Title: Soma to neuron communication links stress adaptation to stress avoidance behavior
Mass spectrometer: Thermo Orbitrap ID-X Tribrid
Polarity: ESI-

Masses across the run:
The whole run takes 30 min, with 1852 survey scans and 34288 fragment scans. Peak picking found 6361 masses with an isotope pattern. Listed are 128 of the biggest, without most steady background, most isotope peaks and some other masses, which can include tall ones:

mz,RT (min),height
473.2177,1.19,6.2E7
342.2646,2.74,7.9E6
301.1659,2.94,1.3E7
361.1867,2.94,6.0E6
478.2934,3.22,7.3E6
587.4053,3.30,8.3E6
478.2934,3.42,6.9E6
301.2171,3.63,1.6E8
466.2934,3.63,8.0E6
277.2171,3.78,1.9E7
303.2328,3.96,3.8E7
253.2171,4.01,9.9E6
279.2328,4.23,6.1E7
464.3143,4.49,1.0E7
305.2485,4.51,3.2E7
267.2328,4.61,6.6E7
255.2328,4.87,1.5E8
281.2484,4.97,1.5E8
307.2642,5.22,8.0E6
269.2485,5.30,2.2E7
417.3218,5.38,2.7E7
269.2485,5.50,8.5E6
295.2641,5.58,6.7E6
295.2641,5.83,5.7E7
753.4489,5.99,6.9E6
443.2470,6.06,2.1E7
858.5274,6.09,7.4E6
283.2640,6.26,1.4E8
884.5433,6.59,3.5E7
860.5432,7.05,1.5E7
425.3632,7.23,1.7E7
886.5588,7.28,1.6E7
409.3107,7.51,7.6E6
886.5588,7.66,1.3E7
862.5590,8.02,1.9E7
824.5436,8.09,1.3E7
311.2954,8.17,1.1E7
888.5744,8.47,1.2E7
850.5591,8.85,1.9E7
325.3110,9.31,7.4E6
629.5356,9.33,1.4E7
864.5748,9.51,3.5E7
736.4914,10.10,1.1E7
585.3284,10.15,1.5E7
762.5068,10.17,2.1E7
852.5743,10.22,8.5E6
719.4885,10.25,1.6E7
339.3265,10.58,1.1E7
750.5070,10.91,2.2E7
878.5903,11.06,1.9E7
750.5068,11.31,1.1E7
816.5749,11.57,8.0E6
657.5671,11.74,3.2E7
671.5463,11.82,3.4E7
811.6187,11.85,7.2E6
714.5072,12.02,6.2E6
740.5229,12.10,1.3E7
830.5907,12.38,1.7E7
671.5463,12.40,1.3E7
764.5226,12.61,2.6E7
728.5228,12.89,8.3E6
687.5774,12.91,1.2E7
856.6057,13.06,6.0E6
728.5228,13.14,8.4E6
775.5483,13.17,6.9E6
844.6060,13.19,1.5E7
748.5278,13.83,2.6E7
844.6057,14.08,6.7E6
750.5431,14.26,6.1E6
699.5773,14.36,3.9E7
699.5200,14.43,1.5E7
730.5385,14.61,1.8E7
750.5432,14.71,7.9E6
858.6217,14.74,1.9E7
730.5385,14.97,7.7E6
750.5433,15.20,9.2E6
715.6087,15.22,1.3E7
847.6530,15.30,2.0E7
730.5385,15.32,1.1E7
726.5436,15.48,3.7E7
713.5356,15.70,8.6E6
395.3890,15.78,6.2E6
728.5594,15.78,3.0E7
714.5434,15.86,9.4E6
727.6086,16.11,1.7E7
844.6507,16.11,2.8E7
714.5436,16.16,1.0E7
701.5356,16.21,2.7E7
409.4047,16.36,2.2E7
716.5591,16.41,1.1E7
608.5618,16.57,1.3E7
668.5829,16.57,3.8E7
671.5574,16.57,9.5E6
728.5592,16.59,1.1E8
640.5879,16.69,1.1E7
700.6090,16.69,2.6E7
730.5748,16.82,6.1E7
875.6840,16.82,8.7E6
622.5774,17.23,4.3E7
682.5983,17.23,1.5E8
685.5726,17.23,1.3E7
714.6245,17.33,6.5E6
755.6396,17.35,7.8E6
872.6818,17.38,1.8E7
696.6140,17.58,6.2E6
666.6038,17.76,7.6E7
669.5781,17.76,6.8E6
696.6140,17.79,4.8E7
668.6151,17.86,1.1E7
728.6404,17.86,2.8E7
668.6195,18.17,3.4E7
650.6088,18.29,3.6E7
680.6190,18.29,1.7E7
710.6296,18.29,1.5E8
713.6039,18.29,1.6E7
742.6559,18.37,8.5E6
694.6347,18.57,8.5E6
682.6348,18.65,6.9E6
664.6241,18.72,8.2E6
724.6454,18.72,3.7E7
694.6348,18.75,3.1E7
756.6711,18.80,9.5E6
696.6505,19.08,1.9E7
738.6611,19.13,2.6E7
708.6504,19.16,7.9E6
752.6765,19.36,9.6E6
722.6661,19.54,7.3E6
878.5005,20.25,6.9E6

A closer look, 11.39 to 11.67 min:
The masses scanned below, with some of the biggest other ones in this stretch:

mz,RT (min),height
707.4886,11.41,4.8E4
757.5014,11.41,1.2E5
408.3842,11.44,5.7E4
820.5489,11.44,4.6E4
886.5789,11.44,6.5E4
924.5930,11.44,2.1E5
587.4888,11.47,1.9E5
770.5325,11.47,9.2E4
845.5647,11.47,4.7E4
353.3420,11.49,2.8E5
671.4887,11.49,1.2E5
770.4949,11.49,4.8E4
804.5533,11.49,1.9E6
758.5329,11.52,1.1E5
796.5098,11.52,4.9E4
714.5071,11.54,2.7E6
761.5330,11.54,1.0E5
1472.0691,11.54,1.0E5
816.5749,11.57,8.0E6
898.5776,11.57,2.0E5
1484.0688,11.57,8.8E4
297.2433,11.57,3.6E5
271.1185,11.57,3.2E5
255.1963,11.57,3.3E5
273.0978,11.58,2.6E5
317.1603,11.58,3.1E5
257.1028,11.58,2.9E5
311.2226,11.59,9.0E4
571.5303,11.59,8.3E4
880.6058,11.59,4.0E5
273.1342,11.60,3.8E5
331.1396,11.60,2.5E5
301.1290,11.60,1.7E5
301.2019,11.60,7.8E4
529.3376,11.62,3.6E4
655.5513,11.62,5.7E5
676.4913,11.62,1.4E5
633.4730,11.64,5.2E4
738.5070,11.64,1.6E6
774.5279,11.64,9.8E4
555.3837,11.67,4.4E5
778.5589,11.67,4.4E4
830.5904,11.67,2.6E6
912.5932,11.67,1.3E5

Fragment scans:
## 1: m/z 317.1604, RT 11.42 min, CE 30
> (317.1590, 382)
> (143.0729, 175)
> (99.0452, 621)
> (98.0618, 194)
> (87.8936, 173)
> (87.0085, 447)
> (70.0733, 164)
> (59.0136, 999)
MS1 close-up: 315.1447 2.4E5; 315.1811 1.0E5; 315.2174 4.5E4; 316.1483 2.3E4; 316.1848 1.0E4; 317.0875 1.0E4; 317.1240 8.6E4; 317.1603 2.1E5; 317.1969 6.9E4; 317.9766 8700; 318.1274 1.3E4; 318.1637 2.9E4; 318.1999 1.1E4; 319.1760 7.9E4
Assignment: Ion formula C15H25O7-; adduct and structure open. Estimated probability 0.98.
Fragment ions: 59.0136 C2H3O2- | 87.0085 C3H3O3- | 99.0452 C5H7O2- | 317.1590 C15H25O7- precursor

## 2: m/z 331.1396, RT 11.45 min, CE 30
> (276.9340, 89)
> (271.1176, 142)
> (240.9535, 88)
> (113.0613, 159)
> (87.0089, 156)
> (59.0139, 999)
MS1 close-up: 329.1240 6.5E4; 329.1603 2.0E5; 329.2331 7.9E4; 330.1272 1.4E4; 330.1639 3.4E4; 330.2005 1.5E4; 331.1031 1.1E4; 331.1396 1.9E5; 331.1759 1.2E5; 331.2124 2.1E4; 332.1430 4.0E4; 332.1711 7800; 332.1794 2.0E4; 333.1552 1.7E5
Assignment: Ion formula C15H23O8-; adduct and structure open. Estimated probability 0.99.
Fragment ions: 59.0139 C2H3O2- | 87.0089 C3H3O3- | 113.0613 C6H9O2- | 271.1176 C13H19O6- (C2H4O2 lost)

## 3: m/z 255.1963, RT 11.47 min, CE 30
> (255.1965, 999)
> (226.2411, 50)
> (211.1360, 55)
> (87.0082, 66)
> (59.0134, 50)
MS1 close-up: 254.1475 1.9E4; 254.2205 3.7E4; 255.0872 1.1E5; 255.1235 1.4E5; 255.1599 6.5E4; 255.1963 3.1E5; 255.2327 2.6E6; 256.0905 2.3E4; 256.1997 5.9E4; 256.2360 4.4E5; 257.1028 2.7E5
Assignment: Ion formula C15H27O3-; adduct and structure open. Estimated probability 0.94.
Structure candidates for C15H28O3 [M-H]-, most likely first: CC1CCC(CCCC(C)(O)CC(=O)O)C1(C)C: 0.17 | something else: 0.83
Fragment ions: 59.0134 C2H3O2- | 87.0082 C3H3O3- | 255.1965 C15H27O3- precursor

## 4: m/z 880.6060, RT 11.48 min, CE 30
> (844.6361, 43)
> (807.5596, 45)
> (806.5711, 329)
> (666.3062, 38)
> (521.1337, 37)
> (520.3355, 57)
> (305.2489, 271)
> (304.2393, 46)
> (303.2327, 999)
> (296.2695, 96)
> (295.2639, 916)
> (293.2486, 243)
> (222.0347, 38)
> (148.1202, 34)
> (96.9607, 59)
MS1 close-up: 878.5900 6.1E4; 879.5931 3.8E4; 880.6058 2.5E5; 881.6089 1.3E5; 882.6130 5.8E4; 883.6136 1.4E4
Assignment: Fragments are those of a phosphatidylcholine. Mass fits PC 19:1_20:4, C47H84NO8P, as [M+CH3COO]-.
Fragment ions: 293.2486 C19H33O2- | 295.2639 C19H35O2- | 303.2327 C20H31O2- | 305.2489 C20H33O2- | 806.5711 C46H81NO8P- (C3H6O2 lost)

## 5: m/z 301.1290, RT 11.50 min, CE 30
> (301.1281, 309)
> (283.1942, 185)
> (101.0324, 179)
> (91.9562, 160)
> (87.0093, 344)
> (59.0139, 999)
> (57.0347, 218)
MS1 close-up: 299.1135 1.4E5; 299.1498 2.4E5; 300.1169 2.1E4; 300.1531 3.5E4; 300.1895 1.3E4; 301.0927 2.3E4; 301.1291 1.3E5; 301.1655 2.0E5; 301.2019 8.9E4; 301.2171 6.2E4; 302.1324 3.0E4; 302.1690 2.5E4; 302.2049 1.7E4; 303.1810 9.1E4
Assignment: Ion formula C14H21O7-; adduct and structure open. Estimated probability 0.98.
Fragment ions: 57.0347 C3H5O- | 59.0139 C2H3O2- | 87.0093 C3H3O3- | 301.1281 C14H21O7- precursor

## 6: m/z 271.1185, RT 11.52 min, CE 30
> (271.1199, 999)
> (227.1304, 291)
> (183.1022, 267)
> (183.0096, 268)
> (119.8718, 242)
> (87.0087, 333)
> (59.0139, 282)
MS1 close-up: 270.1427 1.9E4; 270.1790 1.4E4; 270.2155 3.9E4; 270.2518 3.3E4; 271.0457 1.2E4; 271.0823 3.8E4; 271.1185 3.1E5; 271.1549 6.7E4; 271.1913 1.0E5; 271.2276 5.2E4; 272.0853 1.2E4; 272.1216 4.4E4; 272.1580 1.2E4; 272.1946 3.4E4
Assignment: Ion formula C13H19O6-; adduct and structure open. Estimated probability 0.99.
Fragment ions: 59.0139 C2H3O2- | 87.0087 C3H3O3- | 183.1022 C10H15O3- (C3H4O3 lost) | 271.1199 C13H19O6- precursor

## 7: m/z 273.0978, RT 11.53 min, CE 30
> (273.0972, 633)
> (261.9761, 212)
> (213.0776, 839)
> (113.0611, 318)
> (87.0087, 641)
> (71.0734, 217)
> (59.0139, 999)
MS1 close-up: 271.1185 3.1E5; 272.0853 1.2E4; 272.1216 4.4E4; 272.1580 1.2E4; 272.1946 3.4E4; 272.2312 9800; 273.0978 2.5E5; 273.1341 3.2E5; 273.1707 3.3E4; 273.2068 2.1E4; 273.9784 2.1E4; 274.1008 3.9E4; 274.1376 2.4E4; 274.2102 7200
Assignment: Ion formula C12H17O7-; adduct and structure open. Estimated probability 0.99.
Fragment ions: 59.0139 C2H3O2- | 87.0087 C3H3O3- | 113.0611 C6H9O2- | 213.0776 C10H13O5- (C2H4O2 lost) | 273.0972 C12H17O7- precursor

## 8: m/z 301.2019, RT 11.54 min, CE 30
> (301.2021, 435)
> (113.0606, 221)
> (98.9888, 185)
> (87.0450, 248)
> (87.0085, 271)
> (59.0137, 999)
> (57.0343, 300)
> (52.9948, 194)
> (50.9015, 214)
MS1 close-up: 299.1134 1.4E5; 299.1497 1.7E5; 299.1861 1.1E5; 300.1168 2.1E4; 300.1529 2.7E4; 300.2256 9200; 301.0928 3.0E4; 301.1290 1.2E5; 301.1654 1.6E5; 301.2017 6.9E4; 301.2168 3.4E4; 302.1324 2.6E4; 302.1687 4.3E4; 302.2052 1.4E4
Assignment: Ion formula C16H29O5-; adduct and structure open. Estimated probability 0.98.
Fragment ions: 57.0343 C3H5O- | 59.0137 C2H3O2- | 87.0085 C3H3O3- | 87.0450 C4H7O2- | 113.0606 C6H9O2- | 301.2021 C16H29O5- precursor

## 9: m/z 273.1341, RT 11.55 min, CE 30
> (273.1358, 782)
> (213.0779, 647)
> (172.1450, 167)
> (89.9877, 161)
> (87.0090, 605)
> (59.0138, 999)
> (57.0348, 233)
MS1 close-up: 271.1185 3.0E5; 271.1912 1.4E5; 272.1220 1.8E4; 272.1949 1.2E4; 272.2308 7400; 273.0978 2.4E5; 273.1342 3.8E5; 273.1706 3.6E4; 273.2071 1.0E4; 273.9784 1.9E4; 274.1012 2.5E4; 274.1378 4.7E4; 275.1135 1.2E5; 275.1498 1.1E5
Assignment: Ion formula C13H21O6-; adduct and structure open. Estimated probability 1.00.
Fragment ions: 57.0348 C3H5O- | 59.0138 C2H3O2- | 87.0090 C3H3O3- | 273.1358 C13H21O6- precursor

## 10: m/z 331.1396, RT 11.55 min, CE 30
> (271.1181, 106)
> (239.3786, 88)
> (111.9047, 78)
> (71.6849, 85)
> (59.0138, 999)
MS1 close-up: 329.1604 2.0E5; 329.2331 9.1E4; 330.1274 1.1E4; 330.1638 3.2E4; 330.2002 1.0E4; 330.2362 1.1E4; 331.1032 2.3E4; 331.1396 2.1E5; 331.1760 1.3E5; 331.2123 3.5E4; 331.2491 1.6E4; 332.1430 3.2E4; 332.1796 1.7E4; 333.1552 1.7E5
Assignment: Ion formula C15H23O8-; adduct and structure open. Estimated probability 0.99.
Fragment ions: 59.0138 C2H3O2- | 271.1181 C13H19O6- (C2H4O2 lost)

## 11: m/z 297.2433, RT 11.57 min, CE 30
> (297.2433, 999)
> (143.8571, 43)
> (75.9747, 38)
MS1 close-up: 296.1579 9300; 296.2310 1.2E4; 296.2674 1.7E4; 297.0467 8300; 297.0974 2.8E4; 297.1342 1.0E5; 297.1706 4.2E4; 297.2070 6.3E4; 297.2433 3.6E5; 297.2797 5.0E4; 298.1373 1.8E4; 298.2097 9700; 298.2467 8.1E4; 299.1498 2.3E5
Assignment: Tentative composition C18H33O3-. This scan alone may not settle the call.

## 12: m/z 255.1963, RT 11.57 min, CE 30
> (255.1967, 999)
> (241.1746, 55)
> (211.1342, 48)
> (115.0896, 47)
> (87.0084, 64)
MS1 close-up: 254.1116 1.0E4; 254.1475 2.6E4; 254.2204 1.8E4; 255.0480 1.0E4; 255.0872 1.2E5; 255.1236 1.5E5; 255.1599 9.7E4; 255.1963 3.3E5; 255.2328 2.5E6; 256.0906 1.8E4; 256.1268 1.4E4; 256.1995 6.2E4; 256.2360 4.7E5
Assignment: Ion formula C15H27O3-; adduct and structure open. Estimated probability 0.90.
Fragment ions: 87.0084 C3H3O3- | 211.1342 C12H19O3- (C3H8 lost) | 255.1967 C15H27O3- precursor

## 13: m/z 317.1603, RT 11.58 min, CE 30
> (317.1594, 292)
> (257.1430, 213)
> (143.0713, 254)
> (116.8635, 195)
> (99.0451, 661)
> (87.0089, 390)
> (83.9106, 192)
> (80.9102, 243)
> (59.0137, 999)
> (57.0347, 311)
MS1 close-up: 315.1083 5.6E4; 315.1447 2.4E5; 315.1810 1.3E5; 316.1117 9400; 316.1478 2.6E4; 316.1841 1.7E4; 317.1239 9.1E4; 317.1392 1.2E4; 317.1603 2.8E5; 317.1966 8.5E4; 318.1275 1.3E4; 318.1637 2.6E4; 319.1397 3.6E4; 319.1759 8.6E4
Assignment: Ion formula C15H25O7-; adduct and structure open. Estimated probability 0.92.
Fragment ions: 57.0347 C3H5O- | 59.0137 C2H3O2- | 87.0089 C3H3O3- | 99.0451 C5H7O2- | 143.0713 C7H11O3- | 317.1594 C15H25O7- precursor

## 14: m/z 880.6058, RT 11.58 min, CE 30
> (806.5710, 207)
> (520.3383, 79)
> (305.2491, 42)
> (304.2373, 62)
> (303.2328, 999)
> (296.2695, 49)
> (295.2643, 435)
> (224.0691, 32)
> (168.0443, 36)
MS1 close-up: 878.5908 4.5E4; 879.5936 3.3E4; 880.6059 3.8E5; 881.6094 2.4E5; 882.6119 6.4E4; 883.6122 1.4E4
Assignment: The fragments point to phosphatidylcholine: PC 19:1_20:4, C47H84NO8P, [M+CH3COO]-.
Fragment ions: 295.2643 C19H35O2- | 303.2328 C20H31O2- | 305.2491 C20H33O2- | 806.5710 C46H81NO8P- (C3H6O2 lost)

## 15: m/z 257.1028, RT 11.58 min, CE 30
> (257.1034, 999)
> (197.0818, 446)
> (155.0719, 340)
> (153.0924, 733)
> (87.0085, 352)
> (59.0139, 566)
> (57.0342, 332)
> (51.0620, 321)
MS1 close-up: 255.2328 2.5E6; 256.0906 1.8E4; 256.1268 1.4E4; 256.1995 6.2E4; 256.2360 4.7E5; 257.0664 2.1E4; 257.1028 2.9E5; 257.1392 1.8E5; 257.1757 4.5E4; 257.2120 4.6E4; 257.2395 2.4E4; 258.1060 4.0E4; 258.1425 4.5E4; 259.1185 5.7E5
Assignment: Ion formula C12H17O6-; adduct and structure open. Estimated probability 0.99.
Fragment ions: 57.0342 C3H5O- | 59.0139 C2H3O2- | 87.0085 C3H3O3- | 153.0924 C9H13O2- | 155.0719 C8H11O3- | 197.0818 C10H13O4- (C2H4O2 lost) | 257.1034 C12H17O6- precursor

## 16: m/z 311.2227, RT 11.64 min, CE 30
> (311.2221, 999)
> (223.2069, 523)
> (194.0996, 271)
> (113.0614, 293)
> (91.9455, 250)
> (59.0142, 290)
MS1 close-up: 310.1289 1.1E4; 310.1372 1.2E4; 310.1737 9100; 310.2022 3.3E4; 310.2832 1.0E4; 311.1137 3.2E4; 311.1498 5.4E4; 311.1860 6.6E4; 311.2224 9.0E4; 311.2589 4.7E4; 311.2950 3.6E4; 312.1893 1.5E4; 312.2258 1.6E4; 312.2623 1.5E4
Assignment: Tentative composition C18H31O4-. Estimated probability 0.85. The spectrum may be mixed.
Fragment ions: 59.0142 C2H3O2- | 113.0614 C6H9O2- | 223.2069 C15H27O- (C3H4O3 lost) | 311.2221 C18H31O4- precursor

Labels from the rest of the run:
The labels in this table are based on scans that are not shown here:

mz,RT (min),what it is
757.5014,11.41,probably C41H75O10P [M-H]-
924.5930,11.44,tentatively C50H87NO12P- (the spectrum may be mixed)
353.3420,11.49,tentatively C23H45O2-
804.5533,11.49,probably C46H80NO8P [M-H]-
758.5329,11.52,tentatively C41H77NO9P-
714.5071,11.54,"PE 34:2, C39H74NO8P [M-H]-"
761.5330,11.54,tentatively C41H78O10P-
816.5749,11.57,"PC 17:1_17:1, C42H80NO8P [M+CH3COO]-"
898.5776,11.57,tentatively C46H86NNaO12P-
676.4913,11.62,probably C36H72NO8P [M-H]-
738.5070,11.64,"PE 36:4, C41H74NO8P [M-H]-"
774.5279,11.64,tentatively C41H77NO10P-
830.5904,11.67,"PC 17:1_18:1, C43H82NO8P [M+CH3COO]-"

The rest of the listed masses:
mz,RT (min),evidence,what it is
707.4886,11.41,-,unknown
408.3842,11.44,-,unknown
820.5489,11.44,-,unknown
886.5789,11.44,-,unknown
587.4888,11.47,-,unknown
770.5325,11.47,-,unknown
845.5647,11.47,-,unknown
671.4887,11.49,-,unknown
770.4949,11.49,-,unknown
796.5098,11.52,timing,probably [M-H+CH3COONa]- of the molecule that gives 714.5071 (PE 34:2)
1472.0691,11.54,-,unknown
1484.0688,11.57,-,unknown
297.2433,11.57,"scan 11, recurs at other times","tentatively C18H33O3- (perhaps background, or a peak's tail)"
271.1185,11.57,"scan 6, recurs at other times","C13H19O6- (perhaps background, or a peak's tail)"
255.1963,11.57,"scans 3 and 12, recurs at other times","C15H27O3- (perhaps background, or a peak's tail)"
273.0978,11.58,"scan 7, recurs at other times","C12H17O7- (perhaps background, or a peak's tail)"
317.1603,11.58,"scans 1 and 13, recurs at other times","C15H25O7- (perhaps background, or a peak's tail)"
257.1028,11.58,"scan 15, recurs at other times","C12H17O6- (perhaps background, or a peak's tail)"
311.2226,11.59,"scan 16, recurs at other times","tentatively C18H31O4- (the spectrum may be mixed) (perhaps background, or a peak's tail)"
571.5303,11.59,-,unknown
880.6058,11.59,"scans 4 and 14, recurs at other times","PC 19:1_20:4, C47H84NO8P [M+CH3COO]- (perhaps background, or a peak's tail)"
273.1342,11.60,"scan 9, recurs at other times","C13H21O6- (perhaps background, or a peak's tail)"
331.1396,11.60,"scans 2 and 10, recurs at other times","C15H23O8- (perhaps background, or a peak's tail)"
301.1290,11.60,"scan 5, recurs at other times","C14H21O7- (perhaps background, or a peak's tail)"
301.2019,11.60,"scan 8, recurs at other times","C16H29O5- (perhaps background, or a peak's tail)"
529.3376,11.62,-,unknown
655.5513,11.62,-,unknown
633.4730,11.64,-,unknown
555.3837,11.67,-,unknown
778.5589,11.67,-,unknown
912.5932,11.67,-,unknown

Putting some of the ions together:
- At 11.54 min, 2 masses probably come from one molecule, PE 34:2 (C39H74NO8P): 714.5071 [M-H]- and 796.5098 [M-H+CH3COONa]-.